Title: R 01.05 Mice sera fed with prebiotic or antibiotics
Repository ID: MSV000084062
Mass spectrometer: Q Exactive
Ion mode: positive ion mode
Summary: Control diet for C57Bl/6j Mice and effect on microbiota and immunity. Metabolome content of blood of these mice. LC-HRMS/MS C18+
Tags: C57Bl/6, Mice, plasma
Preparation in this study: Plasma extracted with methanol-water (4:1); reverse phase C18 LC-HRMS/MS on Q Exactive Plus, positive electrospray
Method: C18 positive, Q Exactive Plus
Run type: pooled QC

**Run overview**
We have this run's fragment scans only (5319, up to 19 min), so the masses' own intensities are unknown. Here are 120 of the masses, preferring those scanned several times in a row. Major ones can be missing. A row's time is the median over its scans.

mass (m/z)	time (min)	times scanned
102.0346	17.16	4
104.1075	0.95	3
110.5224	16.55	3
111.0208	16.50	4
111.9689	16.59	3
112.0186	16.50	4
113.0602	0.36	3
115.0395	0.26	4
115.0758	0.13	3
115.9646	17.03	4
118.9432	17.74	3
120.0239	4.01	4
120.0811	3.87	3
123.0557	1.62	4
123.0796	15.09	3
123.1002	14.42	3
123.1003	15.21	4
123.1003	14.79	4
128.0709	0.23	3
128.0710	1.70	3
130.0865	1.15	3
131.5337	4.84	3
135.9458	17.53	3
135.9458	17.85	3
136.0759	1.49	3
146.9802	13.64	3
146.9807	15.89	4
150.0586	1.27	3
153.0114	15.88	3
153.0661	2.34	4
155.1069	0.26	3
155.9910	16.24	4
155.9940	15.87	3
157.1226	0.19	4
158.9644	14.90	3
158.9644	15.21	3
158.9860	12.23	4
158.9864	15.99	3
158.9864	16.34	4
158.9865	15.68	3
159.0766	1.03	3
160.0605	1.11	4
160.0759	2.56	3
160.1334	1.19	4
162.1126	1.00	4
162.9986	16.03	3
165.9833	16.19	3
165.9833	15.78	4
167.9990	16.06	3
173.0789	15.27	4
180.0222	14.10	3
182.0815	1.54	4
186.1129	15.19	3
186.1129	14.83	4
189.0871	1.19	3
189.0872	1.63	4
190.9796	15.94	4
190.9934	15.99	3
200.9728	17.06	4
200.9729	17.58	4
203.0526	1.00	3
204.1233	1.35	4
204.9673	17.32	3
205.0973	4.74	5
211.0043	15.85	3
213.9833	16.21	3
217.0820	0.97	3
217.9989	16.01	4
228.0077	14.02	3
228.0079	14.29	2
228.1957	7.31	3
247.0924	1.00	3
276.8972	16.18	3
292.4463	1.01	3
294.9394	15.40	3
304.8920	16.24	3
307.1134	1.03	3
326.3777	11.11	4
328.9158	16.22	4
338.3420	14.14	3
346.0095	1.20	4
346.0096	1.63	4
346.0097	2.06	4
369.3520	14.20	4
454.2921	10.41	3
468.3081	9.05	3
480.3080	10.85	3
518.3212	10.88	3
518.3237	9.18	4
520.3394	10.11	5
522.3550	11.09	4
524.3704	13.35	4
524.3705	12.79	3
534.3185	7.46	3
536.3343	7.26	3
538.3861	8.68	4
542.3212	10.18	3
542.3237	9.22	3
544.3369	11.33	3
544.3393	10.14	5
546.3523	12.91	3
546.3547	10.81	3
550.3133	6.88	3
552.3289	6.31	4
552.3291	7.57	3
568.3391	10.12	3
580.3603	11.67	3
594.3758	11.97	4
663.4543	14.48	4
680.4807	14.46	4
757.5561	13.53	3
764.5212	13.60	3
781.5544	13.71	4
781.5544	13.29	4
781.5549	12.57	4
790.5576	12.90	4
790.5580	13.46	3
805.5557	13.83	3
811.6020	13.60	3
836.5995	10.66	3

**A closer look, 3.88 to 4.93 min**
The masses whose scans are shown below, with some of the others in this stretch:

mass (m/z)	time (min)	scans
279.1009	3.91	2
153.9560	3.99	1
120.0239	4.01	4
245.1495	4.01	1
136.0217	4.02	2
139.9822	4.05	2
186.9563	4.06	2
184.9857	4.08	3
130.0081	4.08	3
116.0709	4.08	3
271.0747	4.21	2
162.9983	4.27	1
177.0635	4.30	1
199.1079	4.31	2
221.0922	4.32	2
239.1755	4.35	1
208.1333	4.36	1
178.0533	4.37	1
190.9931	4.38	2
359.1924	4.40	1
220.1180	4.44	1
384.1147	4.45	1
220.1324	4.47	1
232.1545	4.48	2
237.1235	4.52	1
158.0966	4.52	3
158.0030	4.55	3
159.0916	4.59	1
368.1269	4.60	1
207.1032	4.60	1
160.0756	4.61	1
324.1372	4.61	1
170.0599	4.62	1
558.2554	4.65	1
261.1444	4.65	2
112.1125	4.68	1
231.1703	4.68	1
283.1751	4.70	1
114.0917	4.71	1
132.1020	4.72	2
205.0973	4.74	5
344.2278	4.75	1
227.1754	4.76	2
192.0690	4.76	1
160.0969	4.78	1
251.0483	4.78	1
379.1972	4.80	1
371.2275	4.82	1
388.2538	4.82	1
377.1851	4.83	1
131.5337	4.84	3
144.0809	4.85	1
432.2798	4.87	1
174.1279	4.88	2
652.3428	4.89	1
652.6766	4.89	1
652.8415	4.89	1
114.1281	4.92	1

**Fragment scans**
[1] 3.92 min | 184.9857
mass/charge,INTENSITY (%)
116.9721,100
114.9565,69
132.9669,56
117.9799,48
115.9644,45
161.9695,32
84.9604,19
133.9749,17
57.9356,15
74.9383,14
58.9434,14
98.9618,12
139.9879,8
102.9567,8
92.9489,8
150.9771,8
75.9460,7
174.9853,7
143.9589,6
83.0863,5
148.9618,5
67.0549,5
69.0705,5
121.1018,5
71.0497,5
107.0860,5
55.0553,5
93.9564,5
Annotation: Reads as inorganic or metal-containing ion. Estimated probability 0.80.

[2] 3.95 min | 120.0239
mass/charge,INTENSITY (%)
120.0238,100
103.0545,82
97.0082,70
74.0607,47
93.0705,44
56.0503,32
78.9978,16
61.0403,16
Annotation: Unknown.

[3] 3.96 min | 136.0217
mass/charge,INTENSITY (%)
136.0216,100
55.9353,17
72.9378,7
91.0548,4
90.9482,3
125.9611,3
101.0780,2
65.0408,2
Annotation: Reads as inorganic or metal-containing ion. Estimated probability 0.80.

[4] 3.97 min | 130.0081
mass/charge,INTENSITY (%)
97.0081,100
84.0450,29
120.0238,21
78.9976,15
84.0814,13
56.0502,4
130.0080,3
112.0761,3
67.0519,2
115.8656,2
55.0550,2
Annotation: Likely aluminium adduct ion: AlC3H5NO3+. Estimated probability 0.52.

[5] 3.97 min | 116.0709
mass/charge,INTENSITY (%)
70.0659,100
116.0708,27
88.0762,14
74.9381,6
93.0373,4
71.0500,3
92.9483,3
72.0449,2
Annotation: [M+H]+ of C5H9NO2; best candidate, uncertain: Proline, O=C(O)C1CCCN1. Estimated probability 0.64.
Candidates for C5H9NO2 [M+H]+, with the chance of each: Proline, O=C(O)C1CCCN1 0.64; none of these 0.36
Assigned peaks: 116.0708 precursor; 88.0762 C4H10NO+ (loss of CO); 70.0659 C4H8N+ (loss of CH2O2)

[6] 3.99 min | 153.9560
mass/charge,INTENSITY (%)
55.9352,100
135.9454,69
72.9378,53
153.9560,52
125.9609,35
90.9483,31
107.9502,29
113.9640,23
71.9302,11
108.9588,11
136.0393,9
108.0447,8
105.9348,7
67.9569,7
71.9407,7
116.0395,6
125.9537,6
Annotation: Reads as inorganic or metal-containing ion. Estimated probability 0.80.

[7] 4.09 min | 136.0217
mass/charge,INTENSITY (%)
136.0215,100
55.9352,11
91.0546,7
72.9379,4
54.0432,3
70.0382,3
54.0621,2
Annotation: Reads as inorganic or metal-containing ion. Estimated probability 0.80.

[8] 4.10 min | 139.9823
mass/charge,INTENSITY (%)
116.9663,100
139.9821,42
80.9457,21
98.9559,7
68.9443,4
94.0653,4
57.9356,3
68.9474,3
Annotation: Reads as inorganic or metal-containing ion. Estimated probability 0.80.

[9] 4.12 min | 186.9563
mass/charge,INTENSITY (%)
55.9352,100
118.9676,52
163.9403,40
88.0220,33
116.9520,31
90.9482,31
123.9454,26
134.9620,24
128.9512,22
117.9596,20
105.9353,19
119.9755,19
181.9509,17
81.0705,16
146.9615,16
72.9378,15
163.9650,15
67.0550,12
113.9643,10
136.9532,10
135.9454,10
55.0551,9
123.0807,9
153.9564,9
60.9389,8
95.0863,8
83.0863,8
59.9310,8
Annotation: Reads as inorganic or metal-containing ion. Estimated probability 0.80.

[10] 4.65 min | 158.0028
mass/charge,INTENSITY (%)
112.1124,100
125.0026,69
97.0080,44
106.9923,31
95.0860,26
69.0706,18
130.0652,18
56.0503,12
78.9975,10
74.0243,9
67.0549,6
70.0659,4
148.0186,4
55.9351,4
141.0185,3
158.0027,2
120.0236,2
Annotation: No annotation.

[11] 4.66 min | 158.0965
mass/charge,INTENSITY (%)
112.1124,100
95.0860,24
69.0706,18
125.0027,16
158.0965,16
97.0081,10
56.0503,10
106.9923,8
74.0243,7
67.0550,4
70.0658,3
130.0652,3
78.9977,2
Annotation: No confident match or formula.

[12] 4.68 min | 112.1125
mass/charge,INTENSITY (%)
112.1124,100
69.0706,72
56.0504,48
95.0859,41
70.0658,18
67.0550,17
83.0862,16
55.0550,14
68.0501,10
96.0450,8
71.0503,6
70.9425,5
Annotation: Likely formula C7H13N ([M+H]+, ion C7H14N+). Estimated probability 0.82.
Assigned peaks: 112.1124 precursor; 95.0859 C7H11+ (loss of NH3); 83.0862 C6H11+ (loss of CH3N); 70.0658 C4H8N+ (loss of C3H6); 69.0706 C5H9+ (loss of C2H5N); 68.0501 C4H6N+ (loss of C3H8); 67.0550 C5H7+ (loss of C2H7N); 56.0504 C3H6N+ (loss of C4H8); 55.0550 C4H7+ (loss of C3H7N)

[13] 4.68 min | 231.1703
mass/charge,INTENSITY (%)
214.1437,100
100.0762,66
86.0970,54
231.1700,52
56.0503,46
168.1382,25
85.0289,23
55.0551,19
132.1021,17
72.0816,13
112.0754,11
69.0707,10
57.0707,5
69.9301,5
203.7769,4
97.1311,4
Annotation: [M+H]+ of C11H22N2O3; a weak lead is 2-(5-aminopentanoylamino)-4-methylpentanoic acid, CC(C)CC(NC(=O)CCCCN)C(=O)O or something close to it. Estimated probability 0.56. Likely class: Carboxylic acids and derivatives.
Assigned peaks: 231.1700 precursor; 214.1437 C11H20NO3+ (loss of NH3); 168.1382 C10H18NO+ (loss of CH5NO2); 132.1021 C6H14NO2+ (loss of C5H9NO); 112.0754 C6H10NO+ (loss of C5H13NO2); 100.0762 C5H10NO+ (loss of C6H13NO2); 86.0970 C5H12N+ (loss of C6H11NO3); 85.0289 C4H5O2+ (loss of C7H18N2O); 72.0816 C4H10N+ (loss of C7H13NO3); 69.0707 C5H9+ (loss of C6H14N2O3); 57.0707 C4H9+ (loss of C7H14N2O3); 56.0503 C3H6N+ (loss of C8H17NO3); 55.0551 C4H7+ (loss of C7H16N2O3)

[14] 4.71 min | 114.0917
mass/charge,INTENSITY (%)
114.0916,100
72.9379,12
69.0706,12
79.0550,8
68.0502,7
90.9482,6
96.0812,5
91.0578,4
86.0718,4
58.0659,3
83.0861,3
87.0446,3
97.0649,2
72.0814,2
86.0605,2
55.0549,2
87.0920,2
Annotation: Likely formula C6H11NO ([M+H]+, ion C6H12NO+). Estimated probability 0.84.
Candidates for C6H11NO [M+H]+, with the chance of each: Caprolactam, OC1=NCCCCC1 0.45; none of these 0.55
Assigned peaks: 114.0916 precursor; 97.0649 C6H9O+ (loss of NH3); 96.0812 C6H10N+ (loss of H2O); 86.0605 C4H8NO+ (loss of C2H4); 79.0550 C6H7+ (loss of H2O + NH3); 72.0814 C4H10N+ (loss of C2H2O); 69.0706 C5H9+ (loss of CH3NO); 68.0502 C4H6N+ (loss of C2H6O); 58.0659 C3H8N+ (loss of C3H4O); 55.0549 C4H7+ (loss of C2H5NO)

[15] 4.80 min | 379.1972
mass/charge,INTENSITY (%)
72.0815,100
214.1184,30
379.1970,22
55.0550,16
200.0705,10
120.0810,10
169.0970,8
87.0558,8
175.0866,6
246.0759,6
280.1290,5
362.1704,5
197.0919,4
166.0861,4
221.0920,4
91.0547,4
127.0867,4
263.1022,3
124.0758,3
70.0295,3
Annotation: Likely Val-Asn-Phe, CC(C)C(N)C(=O)NC(CC(N)=O)C(=O)NC(Cc1ccccc1)C(=O)O or a close isomer (C18H26N4O5, [M+H]+). Estimated probability 0.78.
Assigned peaks: 379.1970 precursor; 280.1290 C13H18N3O4+ (loss of C5H9NO); 214.1184 C9H16N3O3+ (loss of C9H11NO2); 200.0705 C12H10NO2+ (loss of C6H17N3O3); 197.0919 C9H13N2O3+ (loss of C9H14N2O2); 175.0866 C10H11N2O+; 169.0970 C8H13N2O2+; 166.0861 C9H12NO2+; 120.0810 C8H10N+; 87.0558 C3H7N2O+; 72.0815 C4H10N+; 55.0550 C4H7+

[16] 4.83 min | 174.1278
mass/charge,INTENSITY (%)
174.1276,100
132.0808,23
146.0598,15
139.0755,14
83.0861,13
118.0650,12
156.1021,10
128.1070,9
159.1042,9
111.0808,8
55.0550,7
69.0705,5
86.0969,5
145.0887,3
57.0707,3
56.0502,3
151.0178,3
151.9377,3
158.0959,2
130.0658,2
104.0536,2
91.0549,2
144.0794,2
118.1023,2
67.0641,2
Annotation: Likely formula C12H15N ([M+H]+, ion C12H16N+). Estimated probability 0.85.
Candidates for C12H15N [M+H]+, with the chance of each: 2,2,4-Trimethyl-1,2-dihydroquinoline, CC1=CC(C)(C)Nc2ccccc21 0.34; CC1Cc2cccc3c2N1C(C)C3 0.04; none of these 0.62
Assigned peaks: 174.1276 precursor; 159.1042 C11H13N+•; 145.0887 C10H11N+•; 132.0808 C9H10N+ (loss of C3H6); 130.0658 C9H8N+ (loss of C3H8); 118.0650 C8H8N+ (loss of C4H8); 91.0549 C7H7+ (loss of C5H9N); 86.0969 C5H12N+ (loss of C7H4); 83.0861 C6H11+ (loss of C6H5N); 69.0705 C5H9+ (loss of C7H7N); 57.0707 C4H9+ (loss of C8H7N); 56.0502 C3H6N+ (loss of C9H10); 55.0550 C4H7+ (loss of C8H9N)

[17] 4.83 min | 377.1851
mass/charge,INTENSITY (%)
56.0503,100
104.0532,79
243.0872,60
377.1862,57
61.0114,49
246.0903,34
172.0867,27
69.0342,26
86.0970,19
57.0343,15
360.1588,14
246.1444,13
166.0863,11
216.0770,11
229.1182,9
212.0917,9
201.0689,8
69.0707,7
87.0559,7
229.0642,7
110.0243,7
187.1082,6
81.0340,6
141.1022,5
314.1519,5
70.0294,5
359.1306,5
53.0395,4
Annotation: [M+H]+ of C15H28N4O5S; a weak lead is Met-Asn-Ile, CCC(C)C(NC(=O)C(CC(N)=O)NC(=O)C(N)CCSC)C(=O)O or something close to it. Estimated probability 0.51.
Candidates for C15H28N4O5S [M+H]+, with the chance of each: Met-Asn-Ile, CCC(C)C(NC(=O)C(CC(N)=O)NC(=O)C(N)CCSC)C(=O)O 0.35; none of these 0.65
Assigned peaks: 377.1862 precursor; 360.1588 C15H26N3O5S+ (loss of NH3); 229.1182 C10H17N2O4+ (loss of C5H12N2OS); 229.0642 C9H13N2O3S+ (loss of C6H16N2O2); 212.0917 C10H14NO4+ (loss of C5H15N3OS); 187.1082 C8H15N2O3+ (loss of C7H14N2O2S); 172.0867 C10H10N3+; 166.0863 C9H12NO2+; 141.1022 C7H13N2O+; 110.0243 C5H4NO2+; 104.0532 C4H10NS+; 87.0559 C3H7N2O+; 86.0970 C5H12N+; 81.0340 C5H5O+; 70.0294 C3H4NO+; 69.0707 C5H9+; 69.0342 C4H5O+; 61.0114 C2H5S+; 57.0343 C3H5O+; 56.0503 C3H6N+; 53.0395 C4H5+

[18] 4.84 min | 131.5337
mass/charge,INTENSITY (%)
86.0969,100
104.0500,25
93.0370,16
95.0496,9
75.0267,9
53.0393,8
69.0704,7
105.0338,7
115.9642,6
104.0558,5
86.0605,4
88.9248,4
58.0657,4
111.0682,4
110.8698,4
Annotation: Unknown.

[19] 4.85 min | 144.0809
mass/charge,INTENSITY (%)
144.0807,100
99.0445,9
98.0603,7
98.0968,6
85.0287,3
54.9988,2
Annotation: Ion formula probably C10H10N+. Possibly formed in the source.

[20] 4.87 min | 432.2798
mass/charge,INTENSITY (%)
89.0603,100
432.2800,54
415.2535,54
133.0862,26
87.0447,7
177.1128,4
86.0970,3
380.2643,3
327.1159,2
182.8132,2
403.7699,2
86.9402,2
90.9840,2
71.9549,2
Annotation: [M+NH4]+ of C18H38O10, probably Nonaethylene glycol, OCCOCCOCCOCCOCCOCCOCCOCCOCCO. Estimated probability 0.86.
Candidates for C18H38O10 [M+NH4]+, with the chance of each: Nonaethylene glycol, OCCOCCOCCOCCOCCOCCOCCOCCOCCO 0.86; none of these 0.14
Assigned peaks: 432.2800 precursor; 415.2535 C18H39O10+ (loss of NH3); 177.1128 C8H17O4+; 133.0862 C6H13O3+; 89.0603 C4H9O2+; 87.0447 C4H7O2+

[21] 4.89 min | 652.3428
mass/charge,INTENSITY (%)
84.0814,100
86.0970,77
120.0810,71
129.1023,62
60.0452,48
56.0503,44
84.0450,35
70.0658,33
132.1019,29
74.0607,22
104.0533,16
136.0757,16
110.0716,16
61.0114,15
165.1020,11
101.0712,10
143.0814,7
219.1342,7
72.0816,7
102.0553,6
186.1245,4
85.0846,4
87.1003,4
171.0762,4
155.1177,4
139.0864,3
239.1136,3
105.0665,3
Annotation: Unassigned.

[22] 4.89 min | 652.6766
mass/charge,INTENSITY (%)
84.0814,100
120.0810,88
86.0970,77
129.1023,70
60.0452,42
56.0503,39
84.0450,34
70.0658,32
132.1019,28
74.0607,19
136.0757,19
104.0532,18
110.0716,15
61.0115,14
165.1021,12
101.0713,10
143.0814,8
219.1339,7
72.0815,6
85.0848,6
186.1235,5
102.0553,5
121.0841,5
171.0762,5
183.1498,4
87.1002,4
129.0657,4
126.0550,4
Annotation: Candidate ion formulas, none certain: C46H86N+ 0.52.

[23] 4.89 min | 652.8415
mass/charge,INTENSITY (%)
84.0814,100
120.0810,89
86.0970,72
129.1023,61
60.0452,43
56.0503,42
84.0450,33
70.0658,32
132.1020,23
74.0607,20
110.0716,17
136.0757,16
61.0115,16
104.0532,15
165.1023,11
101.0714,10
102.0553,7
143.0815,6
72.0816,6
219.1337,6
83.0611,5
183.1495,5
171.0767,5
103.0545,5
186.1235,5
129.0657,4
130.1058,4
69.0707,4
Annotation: No confident match or formula.

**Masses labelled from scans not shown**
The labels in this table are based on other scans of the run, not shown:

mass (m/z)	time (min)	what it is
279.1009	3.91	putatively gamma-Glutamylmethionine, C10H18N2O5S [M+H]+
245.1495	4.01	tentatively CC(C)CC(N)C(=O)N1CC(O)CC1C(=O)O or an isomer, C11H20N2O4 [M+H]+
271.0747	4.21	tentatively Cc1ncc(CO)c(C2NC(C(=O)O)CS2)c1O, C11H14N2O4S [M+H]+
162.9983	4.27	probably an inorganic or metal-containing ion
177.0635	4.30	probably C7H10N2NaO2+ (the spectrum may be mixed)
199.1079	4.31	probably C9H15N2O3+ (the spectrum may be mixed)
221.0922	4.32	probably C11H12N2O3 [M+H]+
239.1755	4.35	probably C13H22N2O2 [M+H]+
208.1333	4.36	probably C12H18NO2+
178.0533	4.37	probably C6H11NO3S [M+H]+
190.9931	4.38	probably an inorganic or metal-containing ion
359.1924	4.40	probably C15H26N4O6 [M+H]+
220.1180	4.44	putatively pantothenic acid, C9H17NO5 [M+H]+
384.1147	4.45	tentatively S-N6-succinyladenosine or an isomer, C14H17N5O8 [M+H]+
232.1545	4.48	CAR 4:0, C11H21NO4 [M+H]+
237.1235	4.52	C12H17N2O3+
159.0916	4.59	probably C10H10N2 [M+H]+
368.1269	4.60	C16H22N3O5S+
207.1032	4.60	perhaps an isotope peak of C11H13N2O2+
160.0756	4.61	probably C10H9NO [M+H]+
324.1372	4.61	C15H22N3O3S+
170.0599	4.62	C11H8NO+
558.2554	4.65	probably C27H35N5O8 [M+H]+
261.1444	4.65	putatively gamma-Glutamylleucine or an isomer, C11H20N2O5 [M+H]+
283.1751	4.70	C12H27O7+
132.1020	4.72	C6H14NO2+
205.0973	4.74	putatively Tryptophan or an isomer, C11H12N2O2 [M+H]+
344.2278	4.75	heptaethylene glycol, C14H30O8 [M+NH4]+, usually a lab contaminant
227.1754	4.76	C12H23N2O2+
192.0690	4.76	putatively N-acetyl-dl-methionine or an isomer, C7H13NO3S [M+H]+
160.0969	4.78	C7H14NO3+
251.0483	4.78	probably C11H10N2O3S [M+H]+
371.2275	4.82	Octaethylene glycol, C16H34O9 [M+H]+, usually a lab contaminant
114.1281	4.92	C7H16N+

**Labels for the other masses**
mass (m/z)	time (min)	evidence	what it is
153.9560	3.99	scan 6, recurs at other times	probably an inorganic or metal-containing ion (perhaps background, or a peak's tail)
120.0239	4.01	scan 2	not assigned
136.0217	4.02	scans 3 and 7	probably an inorganic or metal-containing ion
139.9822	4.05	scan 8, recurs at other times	probably an inorganic or metal-containing ion (perhaps background, or a peak's tail)
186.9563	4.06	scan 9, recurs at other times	probably an inorganic or metal-containing ion (perhaps background, or a peak's tail)
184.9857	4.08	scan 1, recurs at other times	probably an inorganic or metal-containing ion (perhaps background, or a peak's tail)
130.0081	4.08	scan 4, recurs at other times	probably an aluminium adduct ion (perhaps background, or a peak's tail)
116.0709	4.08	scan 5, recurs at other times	tentatively Proline, C5H9NO2 [M+H]+ (perhaps background, or a peak's tail)
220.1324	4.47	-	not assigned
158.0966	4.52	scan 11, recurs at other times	not assigned (perhaps background, or a peak's tail)
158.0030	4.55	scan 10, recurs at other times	not assigned (perhaps background, or a peak's tail)
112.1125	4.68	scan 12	probably C7H13N [M+H]+
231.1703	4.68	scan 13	tentatively 2-(5-aminopentanoylamino)-4-methylpentanoic acid or an isomer, C11H22N2O3 [M+H]+
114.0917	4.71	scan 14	probably C6H11NO [M+H]+
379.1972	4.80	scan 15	likely Val-Asn-Phe or an isomer, C18H26N4O5 [M+H]+
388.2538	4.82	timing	probably [M+NH4]+ of the molecule that gives 371.2275 (Octaethylene glycol), usually a lab contaminant
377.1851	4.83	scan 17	tentatively Met-Asn-Ile or an isomer, C15H28N4O5S [M+H]+
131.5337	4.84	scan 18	not assigned
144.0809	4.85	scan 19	tentatively C10H10N+
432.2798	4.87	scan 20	likely Nonaethylene glycol, C18H38O10 [M+NH4]+, usually a lab contaminant
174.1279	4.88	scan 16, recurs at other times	probably C12H15N [M+H]+ (perhaps background, or a peak's tail)
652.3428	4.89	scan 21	not assigned
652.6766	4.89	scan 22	not assigned
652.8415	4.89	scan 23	not assigned

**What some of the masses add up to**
- At 4.82 min, 2 masses probably come from one molecule, Octaethylene glycol (C16H34O9), usually a lab contaminant: 371.2275 [M+H]+ and 388.2538 [M+NH4]+.